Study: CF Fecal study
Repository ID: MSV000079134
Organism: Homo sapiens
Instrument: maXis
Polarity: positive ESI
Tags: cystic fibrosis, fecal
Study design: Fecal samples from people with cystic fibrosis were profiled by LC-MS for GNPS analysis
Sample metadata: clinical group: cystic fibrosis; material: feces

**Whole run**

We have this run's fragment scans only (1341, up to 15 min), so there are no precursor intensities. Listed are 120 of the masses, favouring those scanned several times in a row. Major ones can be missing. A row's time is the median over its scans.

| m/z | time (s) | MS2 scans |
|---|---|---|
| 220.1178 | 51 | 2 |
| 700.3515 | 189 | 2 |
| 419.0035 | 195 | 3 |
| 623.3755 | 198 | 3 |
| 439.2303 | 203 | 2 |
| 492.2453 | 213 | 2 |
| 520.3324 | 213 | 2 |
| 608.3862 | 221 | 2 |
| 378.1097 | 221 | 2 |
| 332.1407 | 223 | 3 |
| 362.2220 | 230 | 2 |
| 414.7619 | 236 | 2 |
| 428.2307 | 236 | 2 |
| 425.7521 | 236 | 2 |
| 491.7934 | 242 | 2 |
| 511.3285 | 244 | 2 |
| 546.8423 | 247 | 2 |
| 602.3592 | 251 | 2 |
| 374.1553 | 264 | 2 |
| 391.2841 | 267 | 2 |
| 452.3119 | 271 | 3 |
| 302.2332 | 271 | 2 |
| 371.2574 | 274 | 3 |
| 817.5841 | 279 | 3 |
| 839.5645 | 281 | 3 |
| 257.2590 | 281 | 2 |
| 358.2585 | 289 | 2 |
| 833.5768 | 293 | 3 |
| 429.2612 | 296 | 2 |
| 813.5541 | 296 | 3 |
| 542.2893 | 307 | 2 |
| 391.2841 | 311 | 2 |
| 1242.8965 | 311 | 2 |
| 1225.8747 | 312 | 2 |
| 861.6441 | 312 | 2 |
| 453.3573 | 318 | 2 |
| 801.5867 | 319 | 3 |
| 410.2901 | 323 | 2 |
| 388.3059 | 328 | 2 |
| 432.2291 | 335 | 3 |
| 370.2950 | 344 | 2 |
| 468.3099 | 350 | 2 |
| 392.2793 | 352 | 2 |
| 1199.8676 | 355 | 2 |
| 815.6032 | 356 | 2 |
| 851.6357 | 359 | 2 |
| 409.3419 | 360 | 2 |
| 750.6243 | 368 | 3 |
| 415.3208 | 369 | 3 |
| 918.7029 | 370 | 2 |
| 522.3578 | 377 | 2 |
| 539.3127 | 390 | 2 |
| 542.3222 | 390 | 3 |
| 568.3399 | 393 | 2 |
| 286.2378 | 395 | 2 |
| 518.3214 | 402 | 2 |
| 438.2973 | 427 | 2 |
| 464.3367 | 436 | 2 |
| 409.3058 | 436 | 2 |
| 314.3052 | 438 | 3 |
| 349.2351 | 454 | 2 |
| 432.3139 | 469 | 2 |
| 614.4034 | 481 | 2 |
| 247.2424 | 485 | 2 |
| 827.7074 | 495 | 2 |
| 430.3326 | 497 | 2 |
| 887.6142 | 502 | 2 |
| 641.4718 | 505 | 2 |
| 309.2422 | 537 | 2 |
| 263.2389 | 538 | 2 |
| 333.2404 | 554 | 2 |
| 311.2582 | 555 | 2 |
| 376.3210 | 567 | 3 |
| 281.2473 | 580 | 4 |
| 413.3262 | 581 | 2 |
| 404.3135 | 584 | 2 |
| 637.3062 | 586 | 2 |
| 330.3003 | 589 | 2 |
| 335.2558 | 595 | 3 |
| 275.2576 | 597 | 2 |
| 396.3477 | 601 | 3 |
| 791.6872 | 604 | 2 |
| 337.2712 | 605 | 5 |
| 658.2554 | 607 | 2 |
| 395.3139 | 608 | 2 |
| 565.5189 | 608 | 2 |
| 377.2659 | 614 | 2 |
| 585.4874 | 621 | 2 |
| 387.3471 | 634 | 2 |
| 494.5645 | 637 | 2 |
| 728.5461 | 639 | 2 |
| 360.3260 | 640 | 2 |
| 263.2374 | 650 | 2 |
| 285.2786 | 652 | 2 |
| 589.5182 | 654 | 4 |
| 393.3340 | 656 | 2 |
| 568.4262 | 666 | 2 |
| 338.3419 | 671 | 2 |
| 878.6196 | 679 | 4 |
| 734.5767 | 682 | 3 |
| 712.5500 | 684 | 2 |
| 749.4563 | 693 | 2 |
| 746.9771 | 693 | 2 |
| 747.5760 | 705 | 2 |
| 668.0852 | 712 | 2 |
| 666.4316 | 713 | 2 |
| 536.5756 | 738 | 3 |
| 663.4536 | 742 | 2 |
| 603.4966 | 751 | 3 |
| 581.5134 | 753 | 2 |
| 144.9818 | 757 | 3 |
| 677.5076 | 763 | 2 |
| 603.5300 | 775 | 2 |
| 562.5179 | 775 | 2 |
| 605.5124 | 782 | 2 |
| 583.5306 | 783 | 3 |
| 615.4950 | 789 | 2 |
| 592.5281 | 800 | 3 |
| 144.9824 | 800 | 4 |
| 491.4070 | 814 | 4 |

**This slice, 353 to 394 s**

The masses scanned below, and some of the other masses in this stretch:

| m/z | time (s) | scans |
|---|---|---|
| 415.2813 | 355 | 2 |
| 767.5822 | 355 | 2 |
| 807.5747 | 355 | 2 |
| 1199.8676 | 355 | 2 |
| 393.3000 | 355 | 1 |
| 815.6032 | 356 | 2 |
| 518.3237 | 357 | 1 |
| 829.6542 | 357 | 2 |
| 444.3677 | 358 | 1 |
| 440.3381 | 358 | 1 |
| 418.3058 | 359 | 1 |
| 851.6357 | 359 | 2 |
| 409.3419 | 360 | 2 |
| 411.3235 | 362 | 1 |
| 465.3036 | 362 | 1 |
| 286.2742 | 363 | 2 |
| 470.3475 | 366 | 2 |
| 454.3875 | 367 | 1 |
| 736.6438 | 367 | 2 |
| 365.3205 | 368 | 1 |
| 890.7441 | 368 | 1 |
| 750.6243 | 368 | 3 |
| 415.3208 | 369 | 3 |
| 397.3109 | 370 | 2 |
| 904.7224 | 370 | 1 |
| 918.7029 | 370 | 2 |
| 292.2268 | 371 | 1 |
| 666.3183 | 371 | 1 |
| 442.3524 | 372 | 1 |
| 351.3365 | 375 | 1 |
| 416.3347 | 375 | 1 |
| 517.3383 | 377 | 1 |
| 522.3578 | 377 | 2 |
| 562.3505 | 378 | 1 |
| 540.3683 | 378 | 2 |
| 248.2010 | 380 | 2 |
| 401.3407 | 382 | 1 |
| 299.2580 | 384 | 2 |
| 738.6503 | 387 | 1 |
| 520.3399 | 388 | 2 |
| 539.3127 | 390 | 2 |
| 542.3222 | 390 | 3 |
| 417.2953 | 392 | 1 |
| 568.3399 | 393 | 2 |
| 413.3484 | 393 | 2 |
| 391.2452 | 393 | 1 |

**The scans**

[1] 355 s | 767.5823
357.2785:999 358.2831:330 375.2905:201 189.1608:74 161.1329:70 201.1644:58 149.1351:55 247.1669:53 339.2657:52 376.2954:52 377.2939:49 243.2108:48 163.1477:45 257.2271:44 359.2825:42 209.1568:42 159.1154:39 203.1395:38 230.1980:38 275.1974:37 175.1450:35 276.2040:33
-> C48H79O7+; most likely C48H78O7 as [M+H]+. No structure assigned. Estimated probability 0.88. Likely class: Steroids and steroid derivatives.
Peak formulas, by exact mass:
  375.2905: C24H39O3+
  357.2785: C24H37O2+
  339.2657: C24H35O+
  257.2271: C19H29+
  243.2108: C18H27+
  201.1644: C15H21+
  163.1477: C12H19+
  161.1329: C12H17+
Possible structures for C48H78O7 [M+H]+ (probability):
  CC(CCC(=O)OC1CCC2(C)C(C1)CC(O)C1C2CCC2(C)C(C(C)CCC(=O)O)CCC12)C1CCC2C3C(O)CC4CC(O)CCC4(C)C3CCC12C: 12%
  CC(CCC(=O)OC1CCC2(C)C(CCC3C2CC(O)C2(C)C(C(C)CCC(=O)O)CCC32)C1)C1CCC2C3CCC4CC(O)CCC4(C)C3CC(O)C12C: 8%
  CC(CCC(=O)O)C1CCC2C3C(O)CC4CC(OC(=O)CCC(C)C5CCC6C7CCC8CC(O)CCC8(C)C7CC(O)C56C)CCC4(C)C3CCC12C: 3%
  CC(CCC(=O)OC1CCC2(C)C(C1)CC(O)C1C2CCC2(C)C(C(C)CCC(=O)O)CCC12)C1CCC2C3CC(O)C4CC(O)CCC4(C)C3CCC12C: 3%
  CC(CCC(=O)OC1CC2CC(O)CCC2(C)C2CCC3(C)C(C(C)CCC(=O)O)CCC3C12)C1CCC2C3C(O)CC4CC(O)CCC4(C)C3CCC12C: 3%
  something else: 71%

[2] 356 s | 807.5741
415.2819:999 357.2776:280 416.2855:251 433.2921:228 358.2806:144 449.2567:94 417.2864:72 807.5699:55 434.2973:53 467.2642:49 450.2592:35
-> Composition C48H80NaO8+; not identified further. Estimated probability 1.00. Likely class: Steroids and steroid derivatives.
Peak formulas, by exact mass:
  807.5699: precursor
  467.2642: C25H39O8+

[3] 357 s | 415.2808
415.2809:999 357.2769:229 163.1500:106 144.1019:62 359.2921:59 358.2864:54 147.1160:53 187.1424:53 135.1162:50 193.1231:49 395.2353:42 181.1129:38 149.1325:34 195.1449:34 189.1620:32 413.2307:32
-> Tentative composition C24H40NaO4+. Estimated probability 0.88. Likely class: Steroids and steroid derivatives.
Peak formulas, by exact mass:
  415.2809: precursor
  358.2864: C24H38O2+•
  193.1231: C12H17O2+
  149.1325: C11H17+
  147.1160: C11H15+
  135.1162: C10H15+
Possible structures for C24H40O4 [M+Na]+ (probability):
  CC(CC(O)C(=O)O)C1CCC2C3CCC4CC(O)CCC4(C)C3CCC12C: 8%
  ChenoDeoxyCholic acid, CC(CCC(=O)O)C1CCC2C3C(O)CC4CC(O)CCC4(C)C3CCC12C: 5%
  2beta,3alpha-Dihydroxy-5beta-cholan-24-oic Acid, CC(CCC(=O)O)C1CCC2C3CCC4CC(O)C(O)CC4(C)C3CCC12C: 3%
  1beta,3alpha-Dihydroxy-5beta-cholan-24-oic Acid, CC(CCC(=O)O)C1CCC2C3CCC4CC(O)CC(O)C4(C)C3CCC12C: 3%
  Hyodeoxycholic acid, CC(CCC(=O)O)C1CCC2C3CC(O)C4CC(O)CCC4(C)C3CCC12C: 3%
  something else: 78%

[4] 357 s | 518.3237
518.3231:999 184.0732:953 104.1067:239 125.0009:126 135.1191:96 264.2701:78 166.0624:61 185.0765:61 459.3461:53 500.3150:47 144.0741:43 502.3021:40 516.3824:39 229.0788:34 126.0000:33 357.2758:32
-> Lipid: LPC 18:3 (C26H48NO7P, [M+H]+).
Peak formulas, by exact mass:
  518.3231: precursor
  500.3150: C26H47NO6P+
  184.0732: C5H15NO4P+
  166.0624: C5H13NO3P+
  104.1067: C5H14NO+

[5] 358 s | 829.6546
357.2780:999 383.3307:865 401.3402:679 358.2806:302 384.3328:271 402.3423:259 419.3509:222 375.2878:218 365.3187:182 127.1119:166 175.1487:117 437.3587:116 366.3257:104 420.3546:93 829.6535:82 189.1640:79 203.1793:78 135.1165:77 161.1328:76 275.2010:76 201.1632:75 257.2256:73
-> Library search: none. Formula: undetermined. Fragments with one fitting formula: 161.1328 C12H17+, 135.1165 C10H15+, 127.1119 C8H15O+.

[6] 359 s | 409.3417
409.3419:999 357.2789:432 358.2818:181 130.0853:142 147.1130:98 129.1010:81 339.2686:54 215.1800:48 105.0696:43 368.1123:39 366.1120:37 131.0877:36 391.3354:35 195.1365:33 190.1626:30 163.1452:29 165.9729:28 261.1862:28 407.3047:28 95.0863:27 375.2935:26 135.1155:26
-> Tentative composition C24H45N2O3+. This scan alone may not settle the call.

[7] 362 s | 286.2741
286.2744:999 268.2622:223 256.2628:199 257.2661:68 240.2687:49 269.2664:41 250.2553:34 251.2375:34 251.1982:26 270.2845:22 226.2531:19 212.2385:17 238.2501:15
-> C17H36NO2+; most likely C17H35NO2 as [M+H]+. No structure assigned. Estimated probability 0.94.
Peak formulas, by exact mass:
  286.2744: precursor
  268.2622: C17H34NO+
  256.2628: C16H34NO+
  251.2375: C17H31O+
  240.2687: C16H34N+
  226.2531: C15H32N+
Possible structures for C17H35NO2 [M+H]+ (probability):
  3-dehydro-15-methylhexadecasphinganine, CC(C)CCCCCCCCCCCC(=O)C(N)CO: 15%
  something else: 85%

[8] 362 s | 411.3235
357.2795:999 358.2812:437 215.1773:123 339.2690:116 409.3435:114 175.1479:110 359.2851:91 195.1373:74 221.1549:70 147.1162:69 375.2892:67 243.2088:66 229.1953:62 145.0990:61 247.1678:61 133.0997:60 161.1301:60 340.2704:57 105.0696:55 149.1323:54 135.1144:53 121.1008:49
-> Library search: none. Formula: undetermined. Fragments with one fitting formula: 149.1323 C11H17+, 147.1162 C11H15+, 105.0696 C8H9+.

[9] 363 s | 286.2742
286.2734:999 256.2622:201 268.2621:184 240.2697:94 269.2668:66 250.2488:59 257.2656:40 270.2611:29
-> C17H36NO2+; most likely C17H35NO2 as [M+H]+. No structure assigned. This scan alone may not settle the call. Estimated probability 0.81.
Peak formulas, by exact mass:
  286.2734: precursor
  268.2621: C17H34NO+
  256.2622: C16H34NO+
Possible structures for C17H35NO2 [M+H]+ (probability):
  3-dehydro-15-methylhexadecasphinganine, CC(C)CCCCCCCCCCCC(=O)C(N)CO: 14%
  2-amino-1-hydroxyheptadecan-3-one, CCCCCCCCCCCCCCC(=O)C(N)CO: 6%
  something else: 80%

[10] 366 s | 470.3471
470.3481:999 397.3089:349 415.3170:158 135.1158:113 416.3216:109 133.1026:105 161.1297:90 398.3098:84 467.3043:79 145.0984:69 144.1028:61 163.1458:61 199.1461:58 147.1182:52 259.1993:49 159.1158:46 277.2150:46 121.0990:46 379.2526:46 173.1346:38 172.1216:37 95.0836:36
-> Tentative composition C26H48NO6+.

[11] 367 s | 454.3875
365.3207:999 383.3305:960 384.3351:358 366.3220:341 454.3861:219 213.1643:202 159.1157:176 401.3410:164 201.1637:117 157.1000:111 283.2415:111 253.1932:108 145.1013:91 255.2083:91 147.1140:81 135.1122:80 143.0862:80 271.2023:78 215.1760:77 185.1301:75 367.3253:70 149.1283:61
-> C27H52NO4+; most likely C27H48O4 as [M+NH4]+. No structure assigned. Estimated probability 0.93. Likely class: Steroids and steroid derivatives.
Peak formulas, by exact mass:
  454.3861: precursor
  401.3410: C27H45O2+
  383.3305: C27H43O+
  365.3207: C27H41+
  213.1643: C16H21+
  201.1637: C15H21+
  159.1157: C12H15+
  157.1000: C12H13+
  145.1013: C11H13+
  143.0862: C11H11+
Possible structures for C27H48O4 [M+NH4]+ (probability):
  Cholestane-3,7,12,25-tetrol, CC(CCCC(C)(C)O)C1CCC2C3C(O)CC4CC(O)CCC4(C)C3CC(O)C12C: 11%
  5beta-cholestane-3alpha,7alpha,12alpha,26-tetrol, CC(CO)CCCC(C)C1CCC2C3C(O)CC4CC(O)CCC4(C)C3CC(O)C12C: 8%
  5beta-cholestane-3alpha,7alpha,12alpha,24-tetrol, CC(C)C(O)CCC(C)C1CCC2C3C(O)CC4CC(O)CCC4(C)C3CC(O)C12C: 5%
  5beta-Cholestane-3alpha,7alpha,12alpha,23-tetrol, CC(C)CC(O)CC(C)C1CCC2C3C(O)CC4CC(O)CCC4(C)C3CC(O)C12C: 3%
  something else: 73%

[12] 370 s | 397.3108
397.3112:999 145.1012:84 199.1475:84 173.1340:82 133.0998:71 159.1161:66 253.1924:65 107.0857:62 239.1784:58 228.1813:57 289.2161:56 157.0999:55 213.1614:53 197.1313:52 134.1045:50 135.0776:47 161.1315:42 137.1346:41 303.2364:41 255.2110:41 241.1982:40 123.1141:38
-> Composition C27H41O2+; not identified further.

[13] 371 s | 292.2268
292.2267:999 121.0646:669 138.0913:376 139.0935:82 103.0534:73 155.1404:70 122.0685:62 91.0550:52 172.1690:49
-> [M+H]+ of C18H29NO2, probably N-[2-(4-hydroxyphenyl)ethyl]decanamide, CCCCCCCCCC(=O)NCCc1ccc(O)cc1. Estimated probability 0.79. Likely class: Phenols.
Peak formulas, by exact mass:
  292.2267: precursor
  172.1690: C10H22NO+ (piece *NC(=O)CCCCCCCCC)
  138.0913: C8H12NO+ (piece *NCCc1ccc(O)cc1)
  121.0646: C8H9O+ (piece *CCc1ccc(O)cc1)
  103.0534: C8H7+
  91.0550: C7H7+ benzyl/tropylium
Possible structures for C18H29NO2 [M+H]+ (probability):
  N-[2-(4-hydroxyphenyl)ethyl]decanamide, CCCCCCCCCC(=O)NCCc1ccc(O)cc1: 79%
  something else: 21%

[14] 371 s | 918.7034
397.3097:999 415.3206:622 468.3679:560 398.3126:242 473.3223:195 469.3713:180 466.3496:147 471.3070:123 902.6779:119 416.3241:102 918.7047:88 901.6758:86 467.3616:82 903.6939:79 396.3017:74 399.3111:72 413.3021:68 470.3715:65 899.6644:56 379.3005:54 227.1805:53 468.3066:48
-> Tentative composition C54H96NO10+. This ion alone may not settle the call. Estimated probability 0.74.
Peak formulas, by exact mass:
  918.7047: precursor
  902.6779: C54H94O10+•
  901.6758: C54H93O10+
  473.3223: C36H41+
  471.3070: C29H43O5+
  468.3679: C27H50NO5+
  415.3206: C27H43O3+
  413.3021: C27H41O3+
  399.3111: C23H43O5+
  397.3097: C27H41O2+
  379.3005: C27H39O+

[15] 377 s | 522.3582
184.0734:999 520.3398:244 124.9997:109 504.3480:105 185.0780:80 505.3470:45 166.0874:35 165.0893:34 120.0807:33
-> Composition C26H53NO7P+; not identified further. Estimated probability 1.00. Likely class: Glycerophospholipids.
Peak formulas, by exact mass:
  184.0734: C5H15NO4P+
  124.9997: C2H6O4P+

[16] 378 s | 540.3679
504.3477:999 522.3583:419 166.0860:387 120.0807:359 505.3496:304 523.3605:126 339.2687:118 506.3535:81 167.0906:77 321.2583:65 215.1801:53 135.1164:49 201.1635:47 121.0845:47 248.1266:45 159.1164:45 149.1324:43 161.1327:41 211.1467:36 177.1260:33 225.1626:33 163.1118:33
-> Phe-DCA, CC(CCC(=O)NC(Cc1ccccc1)C(=O)O)C1CCC2C3CCC4CC(O)CCC4(C)C3CC(O)C12C or a close isomer (C33H49NO5, [M+H]+). Estimated probability 0.92. Likely class: Steroids and steroid derivatives.
Peak formulas, by exact mass:
  522.3583: C33H48NO4+
  504.3477: C33H46NO3+
  339.2687: C24H35O+
  321.2583: C24H33+
  248.1266: C14H18NO3+
  215.1801: C16H23+
  201.1635: C15H21+
  166.0860: C9H12NO2+
  161.1327: C12H17+
  159.1164: C12H15+
  149.1324: C11H17+
  135.1164: C10H15+
  120.0807: C8H10N+

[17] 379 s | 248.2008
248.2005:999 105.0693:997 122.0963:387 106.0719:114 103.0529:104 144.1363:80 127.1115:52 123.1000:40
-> Tentatively N-(2-phenylethyl)octanamide, CCCCCCCC(=O)NCCc1ccccc1 (C16H25NO, [M+H]+). Estimated probability 0.57. Likely class: Fatty Acyls.
Peak formulas, by exact mass:
  248.2005: precursor
  127.1115: C8H15O+
  122.0963: C8H12N+
  105.0693: C8H9+
Possible structures for C16H25NO [M+H]+ (probability):
  N-(2-phenylethyl)octanamide, CCCCCCCC(=O)NCCc1ccccc1: 57%
  something else: 43%

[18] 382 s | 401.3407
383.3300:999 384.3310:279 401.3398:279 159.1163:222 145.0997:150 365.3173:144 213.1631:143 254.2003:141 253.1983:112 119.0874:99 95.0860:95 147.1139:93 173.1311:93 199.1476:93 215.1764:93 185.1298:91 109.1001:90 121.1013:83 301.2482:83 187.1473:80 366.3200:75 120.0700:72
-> Composition C27H45O2+; not identified further. Estimated probability 1.00. Likely class: Steroids and steroid derivatives.
Peak formulas, by exact mass:
  401.3398: precursor
  383.3300: C27H43O+
  213.1631: C16H21+
  199.1476: C15H19+
  187.1473: C14H19+
  159.1163: C12H15+
  121.1013: C9H13+
  109.1001: C8H13+
  95.0860: C7H11+
Possible structures (probability):
  alfacalcidol, C=C1C(=CC=C2CCCC3(C)C2CCC3C(C)CCCC(C)C)CC(O)CC1O as [M+H]+: 27%
  7-Oxocholesterol, CC(C)CCCC(C)C1CCC2C3C(=O)C=C4CC(O)CCC4(C)C3CCC12C as [M+H]+: 4%
  7-Dehydrocholesterol 5,6-oxide, CC(C)CCCC(C)C1CCC2C3=CC4OC45CC(O)CCC5(C)C3CCC21C as [M+H]+: 4%
  5beta-cholestane-3alpha,7alpha,12alpha,26-tetrol, CC(CO)CCCC(C)C1CCC2C3C(O)CC4CC(O)CCC4(C)C3CC(O)C12C as [M+H-2H2O]+: 4%
  something else: 61%

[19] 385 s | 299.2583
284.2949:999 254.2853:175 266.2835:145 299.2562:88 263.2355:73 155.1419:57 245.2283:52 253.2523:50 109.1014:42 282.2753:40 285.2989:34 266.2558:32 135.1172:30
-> Composition C18H35O3+; not identified further. This scan alone may not settle the call. Some main peaks are unassigned, so the spectrum may be mixed.

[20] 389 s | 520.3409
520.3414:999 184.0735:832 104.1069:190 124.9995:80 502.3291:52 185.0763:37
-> lysophosphatidylcholine; LPC 18:2; C26H50NO7P; [M+H]+.
Peak formulas, by exact mass:
  520.3414: precursor
  502.3291: C26H49NO6P+
  184.0735: C5H15NO4P+
  124.9995: C2H6O4P+
  104.1069: C5H14NO+

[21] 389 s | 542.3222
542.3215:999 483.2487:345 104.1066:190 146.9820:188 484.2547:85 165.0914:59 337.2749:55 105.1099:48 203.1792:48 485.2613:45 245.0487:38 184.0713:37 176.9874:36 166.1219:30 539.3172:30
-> Comes out with scan 20, and the two masses fit one molecule, C26H50NO7P, as [M+H]+ there and [M+Na]+ here. So this ion is probably C26H50NNaO7P+.
Peak formulas, by exact mass:
  542.3215: precursor
  485.2613: C23H43NaO7P+
  483.2487: C23H41NaO7P+
  337.2749: C21H37O3+
  203.1792: C15H23+
  166.1219: C10H16NO+
  165.0914: C10H13O2+
  146.9820: C2H5NaO4P+
  104.1066: C5H14NO+

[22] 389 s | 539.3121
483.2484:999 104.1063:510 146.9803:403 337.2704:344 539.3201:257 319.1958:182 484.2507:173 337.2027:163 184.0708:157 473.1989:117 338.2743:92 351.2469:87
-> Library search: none. Formula: undetermined. Mass differences fit C4H8 to 483.2484. Fragments with one fitting formula: 104.1063 C5H14NO+. Possible markers: 104.1063 (choline).

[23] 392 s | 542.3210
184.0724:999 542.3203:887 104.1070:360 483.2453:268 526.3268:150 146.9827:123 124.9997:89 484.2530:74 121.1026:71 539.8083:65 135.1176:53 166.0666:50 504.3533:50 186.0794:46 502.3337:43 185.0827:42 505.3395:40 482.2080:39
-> Appears at about the same time as scan 20, and the two masses fit one molecule, C26H50NO7P, as [M+H]+ there and [M+Na]+ here. The ion is then C26H50NNaO7P+.
Peak formulas, by exact mass:
  542.3203: precursor
  483.2453: C23H41NaO7P+
  135.1176: C10H15+
  104.1070: C5H14NO+

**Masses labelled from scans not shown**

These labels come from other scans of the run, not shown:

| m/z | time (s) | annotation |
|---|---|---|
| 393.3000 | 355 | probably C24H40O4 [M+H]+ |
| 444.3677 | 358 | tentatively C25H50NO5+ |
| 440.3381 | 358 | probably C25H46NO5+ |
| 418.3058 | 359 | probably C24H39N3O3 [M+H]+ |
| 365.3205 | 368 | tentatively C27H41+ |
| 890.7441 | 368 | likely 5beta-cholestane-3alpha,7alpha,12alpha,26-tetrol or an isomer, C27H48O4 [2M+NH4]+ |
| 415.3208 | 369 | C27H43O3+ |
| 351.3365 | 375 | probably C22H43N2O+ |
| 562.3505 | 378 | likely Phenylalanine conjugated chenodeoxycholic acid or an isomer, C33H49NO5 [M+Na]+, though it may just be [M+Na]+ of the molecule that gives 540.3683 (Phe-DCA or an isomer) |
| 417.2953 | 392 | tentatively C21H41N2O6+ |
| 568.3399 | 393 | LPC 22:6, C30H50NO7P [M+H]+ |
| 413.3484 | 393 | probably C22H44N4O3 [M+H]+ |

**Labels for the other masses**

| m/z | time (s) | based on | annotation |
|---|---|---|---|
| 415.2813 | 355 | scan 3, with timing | probably [M+Na]+ of the molecule that gives 393.3000 (C24H40O4) |
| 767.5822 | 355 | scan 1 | probably C48H78O7 [M+H]+ |
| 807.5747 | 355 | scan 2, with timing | probably [2M+Na]+ of the molecule that gives 393.3000 (C24H40O4) |
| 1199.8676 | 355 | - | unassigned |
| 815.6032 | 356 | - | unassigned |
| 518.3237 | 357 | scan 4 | LPC 18:3, C26H48NO7P [M+H]+ |
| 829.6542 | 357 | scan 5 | unassigned |
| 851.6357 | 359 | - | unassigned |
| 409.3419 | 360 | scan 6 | tentatively C24H45N2O3+ |
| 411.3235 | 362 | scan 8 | unassigned |
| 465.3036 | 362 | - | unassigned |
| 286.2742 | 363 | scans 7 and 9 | probably C17H35NO2 [M+H]+ |
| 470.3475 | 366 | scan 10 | tentatively C26H48NO6+ |
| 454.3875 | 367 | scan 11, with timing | probably [M+NH4]+ of the molecule that gives 890.7441 (C27H48O4) |
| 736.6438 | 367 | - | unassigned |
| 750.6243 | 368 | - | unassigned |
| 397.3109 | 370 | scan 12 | probably C27H41O2+ |
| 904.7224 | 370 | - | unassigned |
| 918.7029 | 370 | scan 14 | tentatively C54H96NO10+ |
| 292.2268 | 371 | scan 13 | likely N-[2-(4-hydroxyphenyl)ethyl]decanamide, C18H29NO2 [M+H]+ |
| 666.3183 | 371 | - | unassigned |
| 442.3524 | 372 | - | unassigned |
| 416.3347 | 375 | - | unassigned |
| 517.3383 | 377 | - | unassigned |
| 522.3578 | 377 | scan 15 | C26H53NO7P+ |
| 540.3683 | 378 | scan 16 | Phe-DCA or an isomer, C33H49NO5 [M+H]+ |
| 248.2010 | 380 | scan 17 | tentatively N-(2-phenylethyl)octanamide, C16H25NO [M+H]+ |
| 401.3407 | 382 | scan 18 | C27H45O2+ |
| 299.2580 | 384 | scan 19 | probably C18H35O3+ (the spectrum may be mixed) |
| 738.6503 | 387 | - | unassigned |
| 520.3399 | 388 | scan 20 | LPC 18:2, C26H50NO7P [M+H]+ |
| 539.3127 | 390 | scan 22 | unassigned |
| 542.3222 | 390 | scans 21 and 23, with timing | probably [M+Na]+ of the molecule that gives 520.3399 (LPC 18:2) |
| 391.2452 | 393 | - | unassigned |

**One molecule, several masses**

- At 355 s, 3 masses probably come from one molecule, C24H40O4: 393.3000 [M+H]+, 415.2813 [M+Na]+ and 807.5747 [2M+Na]+.
- At 368 s, 2 masses probably come from one molecule, likely 5beta-cholestane-3alpha,7alpha,12alpha,26-tetrol or an isomer (C27H48O4): 890.7441 [2M+NH4]+ and 454.3875 [M+NH4]+.
- At 388 s, 2 masses probably come from one molecule, LPC 18:2 (C26H50NO7P): 520.3399 [M+H]+ and 542.3222 [M+Na]+.